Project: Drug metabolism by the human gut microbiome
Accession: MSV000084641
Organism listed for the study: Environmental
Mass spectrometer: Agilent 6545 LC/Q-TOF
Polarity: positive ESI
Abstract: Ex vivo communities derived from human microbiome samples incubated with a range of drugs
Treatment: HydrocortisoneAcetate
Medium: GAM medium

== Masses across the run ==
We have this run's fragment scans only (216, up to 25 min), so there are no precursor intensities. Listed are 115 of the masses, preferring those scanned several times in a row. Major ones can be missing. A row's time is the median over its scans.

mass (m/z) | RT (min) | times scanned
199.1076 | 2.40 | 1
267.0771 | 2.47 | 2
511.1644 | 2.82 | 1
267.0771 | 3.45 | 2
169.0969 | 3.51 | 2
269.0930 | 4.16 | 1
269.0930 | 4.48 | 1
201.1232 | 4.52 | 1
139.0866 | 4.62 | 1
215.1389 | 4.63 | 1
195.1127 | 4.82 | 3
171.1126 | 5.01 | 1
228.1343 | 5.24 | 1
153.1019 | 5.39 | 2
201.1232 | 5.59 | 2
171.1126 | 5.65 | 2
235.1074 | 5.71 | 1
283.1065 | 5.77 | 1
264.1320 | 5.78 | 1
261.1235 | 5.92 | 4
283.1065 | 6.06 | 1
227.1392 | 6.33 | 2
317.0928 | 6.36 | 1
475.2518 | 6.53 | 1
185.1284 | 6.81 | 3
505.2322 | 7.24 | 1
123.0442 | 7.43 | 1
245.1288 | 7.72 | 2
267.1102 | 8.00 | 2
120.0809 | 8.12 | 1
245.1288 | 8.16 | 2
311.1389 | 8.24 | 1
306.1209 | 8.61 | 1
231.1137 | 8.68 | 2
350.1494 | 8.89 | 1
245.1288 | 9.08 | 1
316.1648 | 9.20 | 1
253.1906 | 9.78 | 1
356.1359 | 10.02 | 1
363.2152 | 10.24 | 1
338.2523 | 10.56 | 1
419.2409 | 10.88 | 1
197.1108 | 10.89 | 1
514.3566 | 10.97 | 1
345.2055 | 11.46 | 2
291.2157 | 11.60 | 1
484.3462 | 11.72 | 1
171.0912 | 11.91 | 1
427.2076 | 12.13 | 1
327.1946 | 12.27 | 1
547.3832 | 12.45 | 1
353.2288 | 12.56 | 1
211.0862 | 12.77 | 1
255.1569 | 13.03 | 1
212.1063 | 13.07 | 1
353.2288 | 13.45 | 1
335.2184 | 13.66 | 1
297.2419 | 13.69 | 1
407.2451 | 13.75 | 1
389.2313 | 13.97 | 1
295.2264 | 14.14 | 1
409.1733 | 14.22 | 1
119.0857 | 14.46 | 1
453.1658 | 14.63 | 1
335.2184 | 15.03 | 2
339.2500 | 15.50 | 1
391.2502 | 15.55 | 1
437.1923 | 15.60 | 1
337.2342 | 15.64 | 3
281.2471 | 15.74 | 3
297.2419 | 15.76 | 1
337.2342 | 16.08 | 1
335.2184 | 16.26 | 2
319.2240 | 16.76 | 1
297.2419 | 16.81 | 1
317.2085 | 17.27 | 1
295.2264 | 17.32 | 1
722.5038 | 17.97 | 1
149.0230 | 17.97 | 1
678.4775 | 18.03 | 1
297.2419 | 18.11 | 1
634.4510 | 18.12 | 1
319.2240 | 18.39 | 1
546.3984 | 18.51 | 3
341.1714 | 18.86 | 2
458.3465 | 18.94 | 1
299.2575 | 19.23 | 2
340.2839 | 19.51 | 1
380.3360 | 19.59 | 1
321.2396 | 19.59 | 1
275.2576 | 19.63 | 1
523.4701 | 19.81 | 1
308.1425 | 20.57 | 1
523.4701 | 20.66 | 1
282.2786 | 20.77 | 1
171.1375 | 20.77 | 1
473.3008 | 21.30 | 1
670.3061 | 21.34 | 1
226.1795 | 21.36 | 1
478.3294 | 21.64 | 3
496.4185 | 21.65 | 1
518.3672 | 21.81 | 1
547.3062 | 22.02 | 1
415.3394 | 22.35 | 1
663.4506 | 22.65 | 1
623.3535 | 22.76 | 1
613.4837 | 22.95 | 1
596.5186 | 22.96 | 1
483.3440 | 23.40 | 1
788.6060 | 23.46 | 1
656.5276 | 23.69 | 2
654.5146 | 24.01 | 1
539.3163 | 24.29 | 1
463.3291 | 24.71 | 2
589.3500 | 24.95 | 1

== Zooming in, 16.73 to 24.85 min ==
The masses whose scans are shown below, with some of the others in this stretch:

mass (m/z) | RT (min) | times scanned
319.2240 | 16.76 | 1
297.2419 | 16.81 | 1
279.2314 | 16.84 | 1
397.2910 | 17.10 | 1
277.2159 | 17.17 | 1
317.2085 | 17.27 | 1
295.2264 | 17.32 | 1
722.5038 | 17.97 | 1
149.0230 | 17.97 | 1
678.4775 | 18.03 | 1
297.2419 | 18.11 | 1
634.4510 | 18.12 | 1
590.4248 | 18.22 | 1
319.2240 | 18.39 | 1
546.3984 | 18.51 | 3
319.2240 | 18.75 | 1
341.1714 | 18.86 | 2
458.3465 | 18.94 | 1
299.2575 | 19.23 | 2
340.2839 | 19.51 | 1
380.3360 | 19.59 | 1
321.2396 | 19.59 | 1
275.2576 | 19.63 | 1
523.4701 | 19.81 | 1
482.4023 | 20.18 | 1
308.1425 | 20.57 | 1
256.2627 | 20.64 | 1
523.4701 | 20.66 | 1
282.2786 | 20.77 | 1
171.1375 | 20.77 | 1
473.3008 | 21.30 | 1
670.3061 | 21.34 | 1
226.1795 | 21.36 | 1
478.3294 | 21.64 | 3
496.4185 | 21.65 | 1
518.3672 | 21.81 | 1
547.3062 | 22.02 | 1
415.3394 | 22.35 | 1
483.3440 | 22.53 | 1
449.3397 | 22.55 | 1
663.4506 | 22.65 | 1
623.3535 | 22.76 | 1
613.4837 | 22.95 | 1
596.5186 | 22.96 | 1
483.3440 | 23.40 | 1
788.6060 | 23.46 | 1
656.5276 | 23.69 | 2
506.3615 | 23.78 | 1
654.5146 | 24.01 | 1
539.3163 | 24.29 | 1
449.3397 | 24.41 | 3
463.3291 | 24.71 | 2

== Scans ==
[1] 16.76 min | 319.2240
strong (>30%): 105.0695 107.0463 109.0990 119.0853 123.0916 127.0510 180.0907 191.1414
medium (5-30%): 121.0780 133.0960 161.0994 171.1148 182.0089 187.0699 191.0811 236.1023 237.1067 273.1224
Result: Composition C18H32NaO3+; not identified further. This ion alone may not settle the call.
Peak assignments:
  119.0853 = C9H11+
  107.0463 = C5H8NaO+
  105.0695 = C8H9+

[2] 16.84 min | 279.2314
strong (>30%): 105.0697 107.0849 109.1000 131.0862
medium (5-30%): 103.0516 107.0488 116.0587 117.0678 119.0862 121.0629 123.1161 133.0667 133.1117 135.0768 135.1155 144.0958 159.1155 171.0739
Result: Composition C18H31O2+; not identified further.
Peak assignments:
  135.1155 = C10H15+ (loss of C8H16O2)
  131.0862 = C10H11+
  123.1161 = C9H15+ (loss of C9H16O2)
  121.0629 = C8H9O+ (loss of C10H22O)
  119.0862 = C9H11+ (loss of C9H20O2)
  109.1000 = C8H13+ (loss of C10H18O2)
  107.0849 = C8H11+ (loss of C10H20O2)
  107.0488 = C7H7O+ (loss of C11H24O)
  105.0697 = C8H9+ (loss of C10H22O2)

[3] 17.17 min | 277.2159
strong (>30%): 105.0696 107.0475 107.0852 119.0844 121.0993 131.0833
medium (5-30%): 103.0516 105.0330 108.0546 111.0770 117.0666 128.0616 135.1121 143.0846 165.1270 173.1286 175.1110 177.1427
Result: Composition C18H29O2+; not identified further. Likely class: Prenol lipids.
Peak assignments:
  175.1110 = C12H15O+ (loss of C6H14O)
  165.1270 = C11H17O+ (loss of C7H12O)
  143.0846 = C11H11+
  121.0993 = C9H13+ (loss of C9H16O2)
  119.0844 = C9H11+ (loss of C9H18O2)
  107.0852 = C8H11+ (loss of C10H18O2)
  107.0475 = C7H7O+ (loss of C11H22O)
  105.0696 = C8H9+ (loss of C10H20O2)
  105.0330 = C7H5O+ (loss of C11H24O)

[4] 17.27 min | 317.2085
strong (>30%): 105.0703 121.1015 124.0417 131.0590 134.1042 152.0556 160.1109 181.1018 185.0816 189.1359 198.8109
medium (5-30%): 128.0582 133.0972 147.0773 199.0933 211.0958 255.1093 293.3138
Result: Composition C18H30NaO3+; not identified further. This ion alone may not settle the call. Some main peaks are unassigned, so the spectrum may be mixed.

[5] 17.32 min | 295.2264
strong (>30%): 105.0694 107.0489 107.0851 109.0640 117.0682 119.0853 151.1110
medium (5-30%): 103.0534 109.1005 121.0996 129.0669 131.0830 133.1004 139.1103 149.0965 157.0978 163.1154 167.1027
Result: C18H31O3+; most likely C18H30O3 as [M+H]+. No structure assigned.
Peak assignments:
  151.1110 = C10H15O+ (loss of C8H16O2)
  149.0965 = C10H13O+ (loss of C8H18O2)
  139.1103 = C9H15O+ (loss of C9H16O2)
  133.1004 = C10H13+ (loss of C8H18O3)
  121.0996 = C9H13+ (loss of C9H18O3)
  119.0853 = C9H11+ (loss of C9H20O3)
  117.0682 = C9H9+
  109.1005 = C8H13+ (loss of C10H18O3)
  109.0640 = C7H9O+ (loss of C11H22O2)
  107.0851 = C8H11+ (loss of C10H20O3)
  107.0489 = C7H7O+ (loss of C11H24O2)
  105.0694 = C8H9+ (loss of C10H22O3)
  103.0534 = C8H7+

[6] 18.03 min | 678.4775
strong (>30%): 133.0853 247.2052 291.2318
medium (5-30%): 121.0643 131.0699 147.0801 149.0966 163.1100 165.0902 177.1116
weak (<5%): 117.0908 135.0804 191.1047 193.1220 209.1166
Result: Tentatively CCCCCCCCCc1ccc(OCCOCCOCCOCCOCCOCCOCCOCCOCCOCCO)cc1 or a related isomer (C35H64O11, [M+NH4]+). Likely class: Phenol ethers.
Peak assignments:
  291.2318 = C19H31O2+
  247.2052 = C17H27O+
  177.1116 = C8H17O4+
  165.0902 = C10H13O2+
  163.1100 = C11H15O+
  149.0966 = C10H13O+
  147.0801 = C10H11O+
  133.0853 = C6H13O3+
  131.0699 = C6H11O3+
  121.0643 = C8H9O+
Possible structures for C35H64O11 [M+NH4]+ (probability):
  CCCCCCCCCc1ccc(OCCOCCOCCOCCOCCOCCOCCOCCOCCOCCO)cc1, p=29%
  CC(C)CC(C)CC(C)c1ccc(OCCOCCOCCOCCOCCOCCOCCOCCOCCOCCO)cc1, p=6%
  CCC(C)CCC(CC)c1ccc(OCCOCCOCCOCCOCCOCCOCCOCCOCCOCCO)cc1, p=6%
  CCCCCCC(C)(C)c1ccc(OCCOCCOCCOCCOCCOCCOCCOCCOCCOCCO)cc1, p=4%
  CC(C)CCCCCCc1ccc(OCCOCCOCCOCCOCCOCCOCCOCCOCCOCCO)cc1, p=3%
  none of these, p=52%

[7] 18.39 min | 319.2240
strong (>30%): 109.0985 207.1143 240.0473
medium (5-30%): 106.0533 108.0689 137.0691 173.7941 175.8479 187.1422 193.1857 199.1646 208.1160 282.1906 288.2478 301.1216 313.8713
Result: Composition C18H32NaO3+; not identified further. This ion alone may not settle the call. Some main peaks are unassigned, so the spectrum may be mixed.

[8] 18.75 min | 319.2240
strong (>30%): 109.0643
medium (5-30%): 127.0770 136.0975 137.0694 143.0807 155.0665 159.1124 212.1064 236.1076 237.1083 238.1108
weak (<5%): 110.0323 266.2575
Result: Tentative formulas, best first: C15H31N2O5+ 0.14.

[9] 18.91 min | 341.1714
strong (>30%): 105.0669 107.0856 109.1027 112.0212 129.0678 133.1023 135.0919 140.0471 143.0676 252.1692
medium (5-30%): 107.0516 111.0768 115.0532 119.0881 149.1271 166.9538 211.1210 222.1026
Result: Best ion formula, uncertain: C19H26NaO4+. This scan alone may not settle the call.

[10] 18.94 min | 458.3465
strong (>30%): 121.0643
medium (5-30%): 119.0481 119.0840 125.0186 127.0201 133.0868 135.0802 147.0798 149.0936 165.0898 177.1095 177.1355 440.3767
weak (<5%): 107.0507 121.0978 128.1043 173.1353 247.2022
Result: Tentatively CCCCCCCCCc1ccc(OCCOCCOCCOCCOCCO)cc1 (C25H44O6, [M+NH4]+).
Peak assignments:
  165.0898 = C10H13O2+
  147.0798 = C10H11O+
  135.0802 = C9H11O+
  121.0643 = C8H9O+
  119.0840 = C9H11+
  119.0481 = C8H7O+
Possible structures for C25H44O6 [M+NH4]+ (probability):
  CCCCCCCCCc1ccc(OCCOCCOCCOCCOCCO)cc1, p=61%
  none of these, p=39%

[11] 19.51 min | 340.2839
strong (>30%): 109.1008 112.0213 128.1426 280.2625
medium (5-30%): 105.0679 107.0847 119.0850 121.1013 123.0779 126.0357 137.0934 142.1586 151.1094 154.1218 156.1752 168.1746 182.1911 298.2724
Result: C20H38NO3+; most likely C20H37NO3 as [M+H]+. No structure assigned.
Peak assignments:
  298.2724 = C18H36NO2+ (loss of C2H2O)
  280.2625 = C18H34NO+ (loss of C2H4O2)
  182.1911 = C12H24N+ (loss of C8H14O3)
  168.1746 = C11H22N+ (loss of C9H16O3)
  156.1752 = C10H22N+ (loss of C10H16O3)
  154.1218 = C9H16NO+ (loss of C11H22O2)
  142.1586 = C9H20N+ (loss of C11H18O3)
  128.1426 = C8H18N+
  121.1013 = C9H13+
  119.0850 = C9H11+
  109.1008 = C8H13+
  107.0847 = C8H11+

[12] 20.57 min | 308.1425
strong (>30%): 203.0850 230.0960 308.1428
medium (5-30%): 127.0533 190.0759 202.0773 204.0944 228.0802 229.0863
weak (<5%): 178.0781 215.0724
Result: C23H18N+; most likely C23H17N as [M+H]+. No structure assigned. Likely class: Pyridines and derivatives.
Peak assignments:
  308.1428 = precursor
  230.0960 = C17H12N+ (loss of C6H6)
  228.0802 = C17H10N+ (loss of C6H8)
  203.0850 = C16H11+ (loss of C7H7N)
  127.0533 = C10H7+ (loss of C13H11N)

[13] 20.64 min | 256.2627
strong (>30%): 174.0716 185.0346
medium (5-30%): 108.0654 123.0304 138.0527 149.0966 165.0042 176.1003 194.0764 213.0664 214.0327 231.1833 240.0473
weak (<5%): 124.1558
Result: No annotation.

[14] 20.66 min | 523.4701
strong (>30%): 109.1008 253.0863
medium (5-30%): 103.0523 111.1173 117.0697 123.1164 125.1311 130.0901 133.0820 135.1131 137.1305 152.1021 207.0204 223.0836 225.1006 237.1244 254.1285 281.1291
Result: Small ions: 125.1311 C9H17+, 123.1164 C9H15+, 117.0697 C9H9+, 111.1173 C8H15+, 109.1008 C8H13+.

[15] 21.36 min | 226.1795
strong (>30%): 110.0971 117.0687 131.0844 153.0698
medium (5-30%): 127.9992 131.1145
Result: Best ion formula, uncertain: C13H24NO2+.
Peak assignments:
  131.0844 = C10H11+
  117.0687 = C9H9+
  110.0971 = C7H12N+ (loss of C6H12O2)

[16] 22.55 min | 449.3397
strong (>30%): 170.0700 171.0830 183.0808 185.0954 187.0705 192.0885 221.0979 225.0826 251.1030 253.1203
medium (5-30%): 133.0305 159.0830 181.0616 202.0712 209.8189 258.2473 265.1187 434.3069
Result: Best ion formula, uncertain: C31H45O2+. This scan alone may not settle the call. Some main peaks are unassigned, so the spectrum may be mixed.

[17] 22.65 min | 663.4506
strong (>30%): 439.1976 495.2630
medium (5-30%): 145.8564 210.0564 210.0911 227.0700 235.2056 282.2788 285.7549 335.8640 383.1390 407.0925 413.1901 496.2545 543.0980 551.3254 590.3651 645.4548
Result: C42H64O4P+; most likely C42H63O4P as [M+H]+. No structure assigned.

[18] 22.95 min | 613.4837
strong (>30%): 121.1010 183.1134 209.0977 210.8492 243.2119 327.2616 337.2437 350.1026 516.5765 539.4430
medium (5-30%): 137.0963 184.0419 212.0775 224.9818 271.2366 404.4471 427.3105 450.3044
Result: Small ions: 121.1010 C9H13+.

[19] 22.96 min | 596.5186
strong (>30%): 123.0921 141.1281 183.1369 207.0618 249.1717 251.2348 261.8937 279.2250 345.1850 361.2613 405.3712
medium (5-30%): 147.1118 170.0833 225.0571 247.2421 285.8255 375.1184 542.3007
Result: Small ions: 141.1281 C9H17O+, 123.0921 C7H11N2+.

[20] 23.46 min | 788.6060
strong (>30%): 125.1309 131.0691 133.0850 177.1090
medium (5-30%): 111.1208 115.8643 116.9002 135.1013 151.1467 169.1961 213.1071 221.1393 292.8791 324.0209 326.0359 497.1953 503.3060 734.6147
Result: Best ion formula, uncertain: C40H86NO13+.
Peak assignments:
  503.3060 = C22H47O12+
  221.1393 = C10H21O5+
  151.1467 = C11H19+
  135.1013 = C6H15O3+
  133.0850 = C6H13O3+
  131.0691 = C6H11O3+
  125.1309 = C9H17+
Possible structures for C40H82O13 [M+NH4]+ (probability):
  CCCCCCCCCCCCCCCCOCCOCCOCCOCCOCCOCCOCCOCCOCCOCCOCCOCCO, p=33%
  CCCCCCCCC(CCCCCC)COCCOCCOCCOCCOCCOCCOCCOCCOCCOCCOCCOCCO, p=3%
  none of these, p=64%

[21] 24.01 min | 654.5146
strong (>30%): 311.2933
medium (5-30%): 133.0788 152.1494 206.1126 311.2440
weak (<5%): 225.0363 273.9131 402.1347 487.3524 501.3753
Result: C34H72NO10+; most likely C34H68O10 as [M+NH4]+. No structure assigned.
Peak assignments:
  311.2933 = C20H39O2+
Possible structures for C34H68O10 [M+NH4]+ (probability):
  CCCCCCCCCCCCCCCCCC(=O)OCCOCCOCCOCCOCCOCCOCCOCCO, p=44%
  CC(C)CCCCCCCCCCCCCCC(=O)OCCOCCOCCOCCOCCOCCOCCOCCO, p=4%
  none of these, p=52%

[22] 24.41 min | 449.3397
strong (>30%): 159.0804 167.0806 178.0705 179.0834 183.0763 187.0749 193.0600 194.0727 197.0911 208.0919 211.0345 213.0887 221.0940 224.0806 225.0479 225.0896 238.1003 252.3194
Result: Best ion formula, uncertain: C31H45O2+. This scan alone may not settle the call. Some main peaks are unassigned, so the spectrum may be mixed.

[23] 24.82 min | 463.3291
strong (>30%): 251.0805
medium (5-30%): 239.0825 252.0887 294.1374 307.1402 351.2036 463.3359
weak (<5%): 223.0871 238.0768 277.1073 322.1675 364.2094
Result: Tentatively 1,4-bis(octylamino)anthracene-9,10-dione, CCCCCCCCNc1ccc(NCCCCCCCC)c2c1C(=O)c1ccccc1C2=O or a related isomer (C30H42N2O2, [M+H]+). Likely class: Anthracenes.
Peak assignments:
  351.2036 = C22H27N2O2+ (loss of C8H16)
  307.1402 = C19H19N2O2+ (loss of C11H24)
  251.0805 = C15H11N2O2+
Possible structures for C30H42N2O2 [M+H]+ (probability):
  1,4-bis(octylamino)anthracene-9,10-dione, CCCCCCCCNc1ccc(NCCCCCCCC)c2c1C(=O)c1ccccc1C2=O, p=25%
  1,4-bis(2-ethylhexylamino)anthracene-9,10-dione, CCCCC(CC)CNc1ccc(NCC(CC)CCCC)c2c1C(=O)c1ccccc1C2=O, p=25%
  none of these, p=50%

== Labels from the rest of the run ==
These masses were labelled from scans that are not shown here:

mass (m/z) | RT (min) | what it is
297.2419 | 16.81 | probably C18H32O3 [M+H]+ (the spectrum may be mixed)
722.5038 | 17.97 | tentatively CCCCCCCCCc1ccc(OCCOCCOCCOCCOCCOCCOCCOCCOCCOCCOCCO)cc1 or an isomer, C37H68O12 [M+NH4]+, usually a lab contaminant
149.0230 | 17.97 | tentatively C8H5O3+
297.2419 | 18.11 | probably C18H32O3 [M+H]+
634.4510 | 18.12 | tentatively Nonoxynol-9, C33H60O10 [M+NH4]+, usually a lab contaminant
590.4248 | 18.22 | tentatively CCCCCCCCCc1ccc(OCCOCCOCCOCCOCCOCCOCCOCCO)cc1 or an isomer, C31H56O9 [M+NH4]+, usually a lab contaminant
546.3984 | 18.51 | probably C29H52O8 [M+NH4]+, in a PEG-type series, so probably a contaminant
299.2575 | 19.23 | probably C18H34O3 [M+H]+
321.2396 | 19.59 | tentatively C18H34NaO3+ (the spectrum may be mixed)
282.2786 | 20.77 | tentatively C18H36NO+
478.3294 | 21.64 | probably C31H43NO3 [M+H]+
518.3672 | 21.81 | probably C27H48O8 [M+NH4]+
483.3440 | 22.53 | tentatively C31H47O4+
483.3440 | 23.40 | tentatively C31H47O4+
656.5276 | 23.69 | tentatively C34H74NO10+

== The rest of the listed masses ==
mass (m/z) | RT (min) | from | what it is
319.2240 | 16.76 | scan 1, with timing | probably [M+Na]+ of the molecule that gives 297.2419 (C18H32O3)
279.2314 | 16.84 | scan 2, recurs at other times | C18H31O2+ (perhaps background, or a peak's tail)
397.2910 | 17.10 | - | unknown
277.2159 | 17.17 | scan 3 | C18H29O2+
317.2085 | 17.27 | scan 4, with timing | probably [M+Na]+ of the molecule that gives 295.2264 (C18H30O3)
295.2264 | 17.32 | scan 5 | probably C18H30O3 [M+H]+
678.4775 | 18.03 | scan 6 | tentatively CCCCCCCCCc1ccc(OCCOCCOCCOCCOCCOCCOCCOCCOCCOCCO)cc1 or an isomer, C35H64O11 [M+NH4]+, usually a lab contaminant
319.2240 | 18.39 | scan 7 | probably C18H32NaO3+ (the spectrum may be mixed)
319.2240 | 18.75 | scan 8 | unknown
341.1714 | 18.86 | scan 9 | tentatively C19H26NaO4+
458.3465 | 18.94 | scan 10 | tentatively CCCCCCCCCc1ccc(OCCOCCOCCOCCOCCO)cc1, C25H44O6 [M+NH4]+, usually a lab contaminant
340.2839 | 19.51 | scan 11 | probably C20H37NO3 [M+H]+
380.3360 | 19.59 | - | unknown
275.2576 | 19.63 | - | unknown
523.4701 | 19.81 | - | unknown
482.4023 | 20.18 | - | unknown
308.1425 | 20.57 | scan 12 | probably C23H17N [M+H]+
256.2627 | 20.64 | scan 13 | unknown
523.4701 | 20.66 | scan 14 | unknown
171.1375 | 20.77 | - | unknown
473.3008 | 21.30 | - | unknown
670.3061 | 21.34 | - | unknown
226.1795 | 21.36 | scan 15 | tentatively C13H24NO2+
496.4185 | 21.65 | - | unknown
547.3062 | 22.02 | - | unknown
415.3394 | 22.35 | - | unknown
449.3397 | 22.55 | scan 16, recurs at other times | tentatively C31H45O2+ (the spectrum may be mixed) (perhaps background, or a peak's tail)
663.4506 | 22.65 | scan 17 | probably C42H63O4P [M+H]+
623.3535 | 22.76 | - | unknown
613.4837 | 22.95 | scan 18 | unknown
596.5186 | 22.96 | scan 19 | unknown
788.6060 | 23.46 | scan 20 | tentatively C40H86NO13+
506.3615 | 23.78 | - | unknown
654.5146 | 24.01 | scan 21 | probably C34H68O10 [M+NH4]+
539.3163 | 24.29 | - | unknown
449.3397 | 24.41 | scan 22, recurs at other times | tentatively C31H45O2+ (the spectrum may be mixed) (perhaps background, or a peak's tail)
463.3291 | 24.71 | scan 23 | tentatively 1,4-bis(octylamino)anthracene-9,10-dione or an isomer, C30H42N2O2 [M+H]+, usually a lab contaminant

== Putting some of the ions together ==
- At 16.81 min, 2 masses probably come from one molecule, C18H32O3: 297.2419 [M+H]+ and 319.2240 [M+Na]+.
- At 17.32 min, 2 masses probably come from one molecule, C18H30O3: 295.2264 [M+H]+ and 317.2085 [M+Na]+.